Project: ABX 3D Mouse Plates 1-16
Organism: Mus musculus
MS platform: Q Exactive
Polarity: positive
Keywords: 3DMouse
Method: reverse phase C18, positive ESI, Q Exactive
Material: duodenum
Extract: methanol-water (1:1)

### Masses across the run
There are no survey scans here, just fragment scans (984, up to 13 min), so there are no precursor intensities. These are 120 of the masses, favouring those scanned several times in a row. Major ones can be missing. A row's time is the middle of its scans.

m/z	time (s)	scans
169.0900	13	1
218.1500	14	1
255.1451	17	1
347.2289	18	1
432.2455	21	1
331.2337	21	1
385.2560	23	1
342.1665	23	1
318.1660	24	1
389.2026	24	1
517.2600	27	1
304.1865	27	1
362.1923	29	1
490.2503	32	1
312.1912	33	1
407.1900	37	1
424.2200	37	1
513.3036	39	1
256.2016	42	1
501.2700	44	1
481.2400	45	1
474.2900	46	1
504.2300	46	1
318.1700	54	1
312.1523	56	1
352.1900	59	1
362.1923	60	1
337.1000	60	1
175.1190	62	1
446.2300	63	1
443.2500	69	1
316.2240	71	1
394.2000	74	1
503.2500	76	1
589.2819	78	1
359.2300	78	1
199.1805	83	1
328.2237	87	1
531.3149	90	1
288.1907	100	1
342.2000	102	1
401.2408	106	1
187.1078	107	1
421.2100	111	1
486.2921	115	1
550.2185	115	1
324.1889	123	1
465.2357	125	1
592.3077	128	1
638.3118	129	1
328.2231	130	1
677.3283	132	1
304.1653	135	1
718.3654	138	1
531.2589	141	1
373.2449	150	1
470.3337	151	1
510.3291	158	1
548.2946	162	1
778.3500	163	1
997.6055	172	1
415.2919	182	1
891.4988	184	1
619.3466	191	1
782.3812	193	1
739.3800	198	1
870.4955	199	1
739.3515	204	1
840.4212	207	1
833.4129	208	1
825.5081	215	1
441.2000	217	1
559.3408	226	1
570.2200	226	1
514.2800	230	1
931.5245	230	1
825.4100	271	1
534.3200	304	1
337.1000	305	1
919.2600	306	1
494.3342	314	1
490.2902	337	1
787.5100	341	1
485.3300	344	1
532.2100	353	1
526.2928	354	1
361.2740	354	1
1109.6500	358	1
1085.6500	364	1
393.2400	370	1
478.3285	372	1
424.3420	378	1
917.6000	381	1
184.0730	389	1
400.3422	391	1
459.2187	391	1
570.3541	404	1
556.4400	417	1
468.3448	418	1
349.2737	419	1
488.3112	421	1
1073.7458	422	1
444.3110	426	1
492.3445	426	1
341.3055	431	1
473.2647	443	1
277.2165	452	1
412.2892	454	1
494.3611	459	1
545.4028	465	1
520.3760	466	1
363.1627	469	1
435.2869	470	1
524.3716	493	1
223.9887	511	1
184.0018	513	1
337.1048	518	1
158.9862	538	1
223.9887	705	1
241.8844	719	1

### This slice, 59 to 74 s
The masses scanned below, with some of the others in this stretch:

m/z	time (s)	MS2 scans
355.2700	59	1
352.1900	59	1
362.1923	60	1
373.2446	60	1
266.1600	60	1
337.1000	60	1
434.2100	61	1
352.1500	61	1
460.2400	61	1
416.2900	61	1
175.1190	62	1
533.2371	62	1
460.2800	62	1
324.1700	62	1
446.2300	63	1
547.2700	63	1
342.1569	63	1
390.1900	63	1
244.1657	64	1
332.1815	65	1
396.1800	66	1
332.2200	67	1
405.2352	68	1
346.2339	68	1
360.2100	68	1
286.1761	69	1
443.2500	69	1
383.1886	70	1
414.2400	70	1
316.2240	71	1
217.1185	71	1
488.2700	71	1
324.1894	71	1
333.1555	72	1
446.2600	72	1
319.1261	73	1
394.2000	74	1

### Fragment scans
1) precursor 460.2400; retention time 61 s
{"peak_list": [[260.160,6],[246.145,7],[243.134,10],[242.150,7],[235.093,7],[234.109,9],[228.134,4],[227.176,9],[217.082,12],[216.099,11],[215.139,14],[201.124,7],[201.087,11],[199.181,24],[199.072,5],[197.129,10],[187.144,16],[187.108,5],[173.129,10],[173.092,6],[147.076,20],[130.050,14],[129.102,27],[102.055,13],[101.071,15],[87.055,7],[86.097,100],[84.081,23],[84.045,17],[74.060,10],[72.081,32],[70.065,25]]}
Likely formula C19H33N5O8 ([M+H]+, ion C19H34N5O8+).
Fragment ions: 70.065 = C4H8N+; 72.081 = C4H10N+; 74.060 = C3H8NO+; 84.045 = C4H6NO+; 84.081 = C5H10N+; 86.097 = C5H12N+; 87.055 = C3H7N2O+; 101.071 = C4H9N2O+; 102.055 = C4H8NO2+; 130.050 = C5H8NO3+; 147.076 = C5H11N2O3+; 173.092 = C7H13N2O3+; 173.129 = C8H17N2O2+; 187.108 = C8H15N2O3+; 187.144 = C9H19N2O2+; 197.129 = C10H17N2O2+; 199.072 = C8H11N2O4+; 199.181 = C11H23N2O+; 201.087 = C8H13N2O4+; 201.124 = C9H17N2O3+; 215.139 = C10H19N2O3+; 216.099 = C8H14N3O4+; 217.082 = C8H13N2O5+; 227.176 = C12H23N2O2+; 228.134 = C10H18N3O3+; 234.109 = C8H16N3O5+; 235.093 = C8H15N2O6+; 242.150 = C11H20N3O3+; 243.134 = C11H19N2O4+; 246.145 = C10H20N3O4+; 260.160 = C11H22N3O4+

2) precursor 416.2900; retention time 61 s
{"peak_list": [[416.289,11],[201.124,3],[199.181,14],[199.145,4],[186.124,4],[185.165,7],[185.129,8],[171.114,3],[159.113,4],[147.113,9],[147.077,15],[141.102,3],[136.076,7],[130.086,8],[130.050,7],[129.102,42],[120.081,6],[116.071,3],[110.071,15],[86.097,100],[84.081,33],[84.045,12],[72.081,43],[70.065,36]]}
Tentative formulas, best first: C24H38N3O3+, score 0.39. By mass alone: 147.113 C6H15N2O2+, 147.077 C5H11N2O3+, 130.086 C6H12NO2+, 130.050 C5H8NO3+, 120.081 C8H10N+, 110.071 C5H8N3+, 86.097 C5H12N+, 84.081 C5H10N+, 84.045 C4H6NO+, 72.081 C4H10N+, 70.065 C4H8N+. Often a marker: 86.097 (leucine or isoleucine immonium), 84.081 (lysine or pipecolate immonium), 70.065 (proline immonium); isomers are possible.

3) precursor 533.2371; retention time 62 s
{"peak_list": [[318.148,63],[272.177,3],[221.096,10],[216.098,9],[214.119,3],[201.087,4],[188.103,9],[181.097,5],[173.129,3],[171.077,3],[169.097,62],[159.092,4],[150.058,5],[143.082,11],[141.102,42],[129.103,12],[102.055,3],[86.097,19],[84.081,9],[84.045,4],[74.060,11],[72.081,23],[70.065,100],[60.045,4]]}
Likely formula C21H36N6O8S ([M+H]+, ion C21H37N6O8S+).
Ranked candidates for C21H36N6O8S [M+H]+: 0.11 CSCCC(NC(=O)C(C)NC(=O)C1CCCN1C(=O)C(NC(=O)C(N)CC(N)=O)C(C)O)C(=O)O (in silico); 0.89 other
Fragment ions: 70.065 = C4H8N+; 72.081 = C4H10N+; 74.060 = C3H8NO+; 84.081 = C5H10N+; 86.097 = C5H12N+; 141.102 = C7H13N2O+; 143.082 = C6H11N2O2+; 150.058 = C5H12NO2S+; 169.097 = C8H13N2O2+; 181.097 = C9H13N2O2+; 188.103 = C7H14N3O3+; 201.087 = C8H13N2O4+; 216.098 = C8H14N3O4+; 318.148 = C13H24N3O4S+

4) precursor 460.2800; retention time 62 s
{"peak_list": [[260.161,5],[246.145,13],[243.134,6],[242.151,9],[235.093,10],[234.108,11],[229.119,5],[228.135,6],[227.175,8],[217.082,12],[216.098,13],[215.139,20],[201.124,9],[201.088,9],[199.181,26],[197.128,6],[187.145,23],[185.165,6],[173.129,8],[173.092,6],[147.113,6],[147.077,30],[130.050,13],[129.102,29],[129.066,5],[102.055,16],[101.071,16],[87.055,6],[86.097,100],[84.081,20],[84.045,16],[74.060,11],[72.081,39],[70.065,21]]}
Best ion formula, uncertain: C21H44NNaO6P+. The call may need more than this one scan.
Fragment ions: 70.065 = C4H8N+; 72.081 = C4H10N+; 74.060 = C3H8NO+; 84.045 = C4H6NO+; 84.081 = C5H10N+; 86.097 = C5H12N+; 102.055 = C4H8NO2+; 130.050 = C5H8NO3+

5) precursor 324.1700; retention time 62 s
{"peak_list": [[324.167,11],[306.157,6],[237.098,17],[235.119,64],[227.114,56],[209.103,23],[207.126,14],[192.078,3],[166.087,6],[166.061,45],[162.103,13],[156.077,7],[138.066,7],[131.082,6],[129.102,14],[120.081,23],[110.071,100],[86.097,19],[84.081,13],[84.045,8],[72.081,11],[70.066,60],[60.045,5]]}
By mass alone: 162.103 C9H12N3+, 138.066 C6H8N3O+, 131.082 C5H11N2O2+, 120.081 C8H10N+, 110.071 C5H8N3+, 86.097 C5H12N+, 84.081 C5H10N+, 84.045 C4H6NO+, 72.081 C4H10N+, 70.066 C4H8N+, 60.045 C2H6NO+. Often a marker: 120.081 (phenylalanine immonium), 110.071 (histidine immonium), 86.097 (leucine or isoleucine immonium); isomers are possible.

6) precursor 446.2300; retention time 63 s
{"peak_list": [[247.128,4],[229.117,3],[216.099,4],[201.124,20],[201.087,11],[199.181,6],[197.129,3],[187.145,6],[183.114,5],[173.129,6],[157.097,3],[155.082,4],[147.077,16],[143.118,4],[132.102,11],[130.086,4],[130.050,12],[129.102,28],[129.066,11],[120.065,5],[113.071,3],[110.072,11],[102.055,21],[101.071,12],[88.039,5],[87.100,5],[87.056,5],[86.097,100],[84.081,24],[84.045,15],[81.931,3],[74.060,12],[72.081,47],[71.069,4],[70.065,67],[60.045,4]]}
By mass alone: 173.129 C8H17N2O2+, 147.077 C5H11N2O3+, 132.102 C6H14NO2+, 130.050 C5H8NO3+, 129.066 C5H9N2O2+, 102.055 C4H8NO2+, 101.071 C4H9N2O+, 86.097 C5H12N+, 84.081 C5H10N+, 84.045 C4H6NO+, 74.060 C3H8NO+, 72.081 C4H10N+, 70.065 C4H8N+. Often a marker: 86.097 (leucine or isoleucine immonium), 84.081 (lysine or pipecolate immonium), 84.045 (glutamate or glutamine fragment); isomers are possible.

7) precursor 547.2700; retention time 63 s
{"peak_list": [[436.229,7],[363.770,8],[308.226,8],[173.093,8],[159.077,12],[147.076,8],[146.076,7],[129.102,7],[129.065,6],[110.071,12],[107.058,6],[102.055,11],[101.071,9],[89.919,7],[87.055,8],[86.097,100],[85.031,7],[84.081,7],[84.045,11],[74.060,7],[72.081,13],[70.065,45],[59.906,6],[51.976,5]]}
Best ion formula, uncertain: C22H39N6O10+.
Fragment ions: 70.065 = C4H8N+; 72.081 = C4H10N+; 74.060 = C3H8NO+; 84.045 = C4H6NO+; 84.081 = C5H10N+; 86.097 = C5H12N+; 87.055 = C3H7N2O+; 101.071 = C4H9N2O+; 102.055 = C4H8NO2+; 110.071 = C5H8N3+; 129.065 = C5H9N2O2+; 147.076 = C5H11N2O3+; 159.077 = C6H11N2O3+; 173.093 = C7H13N2O3+; 436.229 = C18H34N3O9+

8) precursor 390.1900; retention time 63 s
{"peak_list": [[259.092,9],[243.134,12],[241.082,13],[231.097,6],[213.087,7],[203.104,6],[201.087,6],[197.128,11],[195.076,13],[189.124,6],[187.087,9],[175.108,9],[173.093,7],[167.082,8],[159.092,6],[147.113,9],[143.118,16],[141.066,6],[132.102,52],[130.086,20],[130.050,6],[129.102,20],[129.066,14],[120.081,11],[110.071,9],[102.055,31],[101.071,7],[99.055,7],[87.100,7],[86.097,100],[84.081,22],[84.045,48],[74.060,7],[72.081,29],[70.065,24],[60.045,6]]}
Best ion formula, uncertain: C15H33ClNO8+. The call may need more than this one scan.

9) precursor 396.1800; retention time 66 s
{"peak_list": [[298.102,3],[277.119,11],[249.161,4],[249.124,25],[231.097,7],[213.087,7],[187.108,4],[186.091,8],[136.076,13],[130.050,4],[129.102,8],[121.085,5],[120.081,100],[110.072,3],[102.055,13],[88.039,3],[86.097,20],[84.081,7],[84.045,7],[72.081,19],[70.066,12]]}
Best ion formula, uncertain: C15H30N3O7S+. This ion alone may not settle the call.
Fragment ions: 70.066 = C4H8N+; 72.081 = C4H10N+; 84.045 = C4H6NO+; 84.081 = C5H10N+; 86.097 = C5H12N+; 102.055 = C4H8NO2+; 120.081 = C8H10N+; 136.076 = C8H10NO+; 186.091 = C12H12NO+; 187.108 = C8H15N2O3+; 213.087 = C9H13N2O4+; 231.097 = C9H15N2O5+; 249.124 = C13H17N2O3+; 277.119 = C14H17N2O4+

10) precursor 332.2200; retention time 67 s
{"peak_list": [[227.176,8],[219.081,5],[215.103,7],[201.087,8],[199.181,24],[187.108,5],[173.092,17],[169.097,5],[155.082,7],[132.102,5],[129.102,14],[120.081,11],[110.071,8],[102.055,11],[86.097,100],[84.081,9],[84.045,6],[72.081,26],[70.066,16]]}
Tentatively Leu-Ser-Ile, CCC(C)C(NC(=O)C(CO)NC(=O)C(N)CC(C)C)C(=O)O or a related isomer (C15H29N3O5, [M+H]+).
Fragment ions: 70.066 = C4H8N+; 72.081 = C4H10N+; 84.045 = C4H6NO+; 84.081 = C5H10N+; 86.097 = C5H12N+; 102.055 = C4H8NO2+; 110.071 = C5H8N3+; 120.081 = C8H10N+; 132.102 = C6H14NO2+; 155.082 = C7H11N2O2+; 169.097 = C8H13N2O2+; 173.092 = C7H13N2O3+; 187.108 = C8H15N2O3+; 199.181 = C11H23N2O+; 201.087 = C8H13N2O4+; 215.103 = C9H15N2O4+; 227.176 = C12H23N2O2+

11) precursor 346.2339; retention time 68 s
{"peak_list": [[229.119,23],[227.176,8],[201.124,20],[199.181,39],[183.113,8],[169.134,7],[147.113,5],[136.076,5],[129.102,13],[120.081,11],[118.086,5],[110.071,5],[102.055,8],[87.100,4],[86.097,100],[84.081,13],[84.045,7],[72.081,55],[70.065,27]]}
Tentatively Leu-Thr-Ile, CCC(C)C(NC(=O)C(NC(=O)C(N)CC(C)C)C(C)O)C(=O)O or a related isomer (C16H31N3O5, [M+H]+).
Fragment ions: 70.065 = C4H8N+; 72.081 = C4H10N+; 84.045 = C4H6NO+; 84.081 = C5H10N+; 86.097 = C5H12N+; 102.055 = C4H8NO2+; 110.071 = C5H8N3+; 118.086 = C5H12NO2+; 120.081 = C8H10N+; 136.076 = C8H10NO+; 147.113 = C6H15N2O2+; 169.134 = C9H17N2O+; 183.113 = C9H15N2O2+; 199.181 = C11H23N2O+; 201.124 = C9H17N2O3+; 227.176 = C12H23N2O2+; 229.119 = C10H17N2O4+

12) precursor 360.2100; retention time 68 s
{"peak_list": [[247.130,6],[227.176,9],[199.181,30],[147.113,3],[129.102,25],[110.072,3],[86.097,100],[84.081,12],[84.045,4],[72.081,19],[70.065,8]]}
Tentative formulas, best first: C20H30N3OS+, score 0.20. By mass alone: 86.097 C5H12N+, 84.081 C5H10N+, 72.081 C4H10N+, 70.065 C4H8N+. Often a marker: 86.097 (leucine or isoleucine immonium); isomers are possible.

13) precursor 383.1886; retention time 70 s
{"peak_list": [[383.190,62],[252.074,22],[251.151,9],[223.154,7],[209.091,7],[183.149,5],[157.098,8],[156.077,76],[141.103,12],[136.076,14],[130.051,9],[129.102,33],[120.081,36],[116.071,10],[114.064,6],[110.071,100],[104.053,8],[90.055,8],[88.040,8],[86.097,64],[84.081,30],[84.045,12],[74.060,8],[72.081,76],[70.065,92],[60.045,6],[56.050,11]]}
Best ion formula, uncertain: C15H28N4NaO6+. This ion alone may not settle the call.
Fragment ions: 56.050 = C3H6N+; 60.045 = C2H6NO+; 70.065 = C4H8N+; 72.081 = C4H10N+; 74.060 = C3H8NO+; 84.045 = C4H6NO+; 84.081 = C5H10N+; 86.097 = C5H12N+; 88.040 = C3H6NO2+; 90.055 = C3H8NO2+; 110.071 = C5H8N3+; 116.071 = C5H10NO2+; 120.081 = C8H10N+; 130.051 = C5H8NO3+; 136.076 = C8H10NO+; 141.103 = C7H13N2O+; 156.077 = C6H10N3O2+; 157.098 = C7H13N2O2+; 183.149 = C10H19N2O+; 209.091 = C10H13N2O3+; 223.154 = C10H23O5+; 251.151 = C12H19N4O2+; 383.190 = precursor

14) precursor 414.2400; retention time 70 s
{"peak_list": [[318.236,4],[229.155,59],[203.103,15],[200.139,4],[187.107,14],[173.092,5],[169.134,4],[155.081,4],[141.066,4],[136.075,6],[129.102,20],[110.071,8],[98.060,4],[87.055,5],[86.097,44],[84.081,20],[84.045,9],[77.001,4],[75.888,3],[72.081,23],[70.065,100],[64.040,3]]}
Tentative formulas, best first: C23H32N3O4+, score 0.09. By mass alone: 110.071 C5H8N3+, 86.097 C5H12N+, 84.081 C5H10N+, 84.045 C4H6NO+, 72.081 C4H10N+, 70.065 C4H8N+. Often a marker: 86.097 (leucine or isoleucine immonium), 84.081 (lysine or pipecolate immonium), 70.065 (proline immonium); isomers are possible.

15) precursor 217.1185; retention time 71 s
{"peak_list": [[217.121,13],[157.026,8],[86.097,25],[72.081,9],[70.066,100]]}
Likely prolylthreonine, CC(O)C(NC(=O)C1CCCN1)C(=O)O or a close isomer (C9H16N2O4, [M+H]+).
Fragment ions: 70.066 = C4H8N+; 72.081 = C4H10N+; 86.097 = C5H12N+; 217.121 = precursor

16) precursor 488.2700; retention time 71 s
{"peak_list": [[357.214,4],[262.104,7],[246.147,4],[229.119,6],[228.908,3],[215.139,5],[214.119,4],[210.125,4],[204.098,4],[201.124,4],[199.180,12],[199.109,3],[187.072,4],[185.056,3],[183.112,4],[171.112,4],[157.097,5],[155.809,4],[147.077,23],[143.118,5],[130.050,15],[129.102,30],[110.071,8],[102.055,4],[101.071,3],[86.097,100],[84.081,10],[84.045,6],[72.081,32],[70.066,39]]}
Likely formula C21H37N5O8 ([M+H]+, ion C21H38N5O8+). A better scan would help confirm this.
Ranked candidates for C21H37N5O8 [M+H]+: 0.09 CC(C)CC(NC(=O)C(N)CCC(N)=O)C(=O)NC(C(=O)NC(CCC(=O)O)C(=O)O)C(C)C (in silico); 0.03 CCC(C)C(NC(=O)C(N)CCC(N)=O)C(=O)NC(C(=O)NC(CCC(=O)O)C(=O)O)C(C)C (in silico); 0.88 other
Fragment ions: 70.066 = C4H8N+; 72.081 = C4H10N+; 84.045 = C4H6NO+; 84.081 = C5H10N+; 86.097 = C5H12N+; 102.055 = C4H8NO2+; 110.071 = C5H8N3+; 130.050 = C5H8NO3+; 143.118 = C7H15N2O+; 147.077 = C5H11N2O3+; 157.097 = C7H13N2O2+; 183.112 = C9H15N2O2+; 199.180 = C11H23N2O+; 204.098 = C7H14N3O4+; 215.139 = C10H19N2O3+; 229.119 = C10H17N2O4+; 262.104 = C9H16N3O6+

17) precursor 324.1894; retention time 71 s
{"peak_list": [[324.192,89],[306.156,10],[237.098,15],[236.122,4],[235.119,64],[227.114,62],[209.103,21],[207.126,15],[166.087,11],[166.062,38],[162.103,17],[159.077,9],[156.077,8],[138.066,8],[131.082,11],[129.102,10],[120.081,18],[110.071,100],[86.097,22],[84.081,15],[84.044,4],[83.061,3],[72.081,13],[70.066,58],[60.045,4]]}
By mass alone: 159.077 C6H11N2O3+, 131.082 C5H11N2O2+, 120.081 C8H10N+, 110.071 C5H8N3+, 86.097 C5H12N+, 84.081 C5H10N+, 72.081 C4H10N+, 70.066 C4H8N+. Often a marker: 120.081 (phenylalanine immonium), 110.071 (histidine immonium), 86.097 (leucine or isoleucine immonium); isomers are possible.

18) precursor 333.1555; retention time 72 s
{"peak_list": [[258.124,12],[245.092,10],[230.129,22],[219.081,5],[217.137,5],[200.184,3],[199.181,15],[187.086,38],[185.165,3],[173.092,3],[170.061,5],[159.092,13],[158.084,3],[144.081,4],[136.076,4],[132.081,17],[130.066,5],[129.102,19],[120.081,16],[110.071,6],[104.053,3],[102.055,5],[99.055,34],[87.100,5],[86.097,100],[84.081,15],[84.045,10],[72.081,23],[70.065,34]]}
Likely CC(N)C(=O)NC(Cc1c[nH]c2ccccc12)C(=O)NCC(=O)O or a close isomer (C16H20N4O4, [M+H]+).
Fragment ions: 70.065 = C4H8N+; 72.081 = C4H10N+; 84.045 = C4H6NO+; 84.081 = C5H10N+; 86.097 = C5H12N+; 99.055 = C4H7N2O+; 102.055 = C4H8NO2+; 110.071 = C5H8N3+; 120.081 = C8H10N+; 130.066 = C9H8N+; 132.081 = C9H10N+; 159.092 = C10H11N2+; 170.061 = C11H8NO+; 187.086 = C11H11N2O+; 230.129 = C13H16N3O+; 245.092 = C13H13N2O3+ (loss of C3H8N2O); 258.124 = C14H16N3O2+ (loss of C2H5NO2)

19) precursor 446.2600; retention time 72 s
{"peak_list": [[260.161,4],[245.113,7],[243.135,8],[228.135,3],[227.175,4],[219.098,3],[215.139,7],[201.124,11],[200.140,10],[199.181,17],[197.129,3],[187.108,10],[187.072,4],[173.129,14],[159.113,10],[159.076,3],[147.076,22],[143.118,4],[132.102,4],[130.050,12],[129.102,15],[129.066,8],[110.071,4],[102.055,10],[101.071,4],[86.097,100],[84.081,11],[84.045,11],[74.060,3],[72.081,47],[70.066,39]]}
Likely formula C19H35N5O7 ([M+H]+, ion C19H36N5O7+). A better scan would help confirm this.
Ranked candidates for C19H35N5O7 [M+H]+: 0.09 CC(C)CC(NC(=O)C(CO)NC(=O)C(CCC(N)=O)NC(=O)C(N)C(C)C)C(=O)O (in silico); 0.05 CCC(C)C(NC(=O)C(CO)NC(=O)C(CCC(N)=O)NC(=O)C(N)C(C)C)C(=O)O (in silico); 0.86 other
Fragment ions: 70.066 = C4H8N+; 72.081 = C4H10N+; 84.045 = C4H6NO+; 84.081 = C5H10N+; 86.097 = C5H12N+; 101.071 = C4H9N2O+; 102.055 = C4H8NO2+; 129.066 = C5H9N2O2+; 130.050 = C5H8NO3+; 132.102 = C6H14NO2+; 147.076 = C5H11N2O3+; 159.113 = C7H15N2O2+; 173.129 = C8H17N2O2+; 187.072 = C7H11N2O4+; 187.108 = C8H15N2O3+; 199.181 = C11H23N2O+; 200.140 = C9H18N3O2+; 201.124 = C9H17N2O3+; 215.139 = C10H19N2O3+; 227.175 = C12H23N2O2+; 243.135 = C11H19N2O4+; 245.113 = C10H17N2O5+; 260.161 = C11H22N3O4+

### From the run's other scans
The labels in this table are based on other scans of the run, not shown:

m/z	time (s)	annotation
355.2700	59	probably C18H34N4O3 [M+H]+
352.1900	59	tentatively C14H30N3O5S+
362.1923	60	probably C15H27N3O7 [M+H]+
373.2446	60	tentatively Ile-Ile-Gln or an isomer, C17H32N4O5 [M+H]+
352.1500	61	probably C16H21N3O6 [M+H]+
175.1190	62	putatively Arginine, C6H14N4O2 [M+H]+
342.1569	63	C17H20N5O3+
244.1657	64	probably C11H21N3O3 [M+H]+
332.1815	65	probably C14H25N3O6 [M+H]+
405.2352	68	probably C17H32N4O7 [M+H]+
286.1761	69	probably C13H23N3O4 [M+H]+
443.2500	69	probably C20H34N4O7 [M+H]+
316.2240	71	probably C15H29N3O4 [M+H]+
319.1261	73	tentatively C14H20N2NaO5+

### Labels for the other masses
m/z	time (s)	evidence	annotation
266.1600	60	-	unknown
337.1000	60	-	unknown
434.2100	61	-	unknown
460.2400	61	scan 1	probably C19H33N5O8 [M+H]+
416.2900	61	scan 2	unknown
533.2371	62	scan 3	probably C21H36N6O8S [M+H]+
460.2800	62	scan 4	tentatively C21H44NNaO6P+
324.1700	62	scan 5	unknown
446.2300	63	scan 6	unknown
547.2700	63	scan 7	tentatively C22H39N6O10+
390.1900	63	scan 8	tentatively C15H33ClNO8+
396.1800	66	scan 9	tentatively C15H30N3O7S+
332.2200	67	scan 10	tentatively Leu-Ser-Ile or an isomer, C15H29N3O5 [M+H]+
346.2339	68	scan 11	tentatively Leu-Thr-Ile or an isomer, C16H31N3O5 [M+H]+
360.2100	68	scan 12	unknown
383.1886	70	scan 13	tentatively C15H28N4NaO6+
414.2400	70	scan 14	unknown
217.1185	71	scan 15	likely prolylthreonine or an isomer, C9H16N2O4 [M+H]+
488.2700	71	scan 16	probably C21H37N5O8 [M+H]+
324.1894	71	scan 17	unknown
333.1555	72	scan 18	likely CC(N)C(=O)NC(Cc1c[nH]c2ccccc12)C(=O)NCC(=O)O or an isomer, C16H20N4O4 [M+H]+
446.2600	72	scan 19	probably C19H35N5O7 [M+H]+
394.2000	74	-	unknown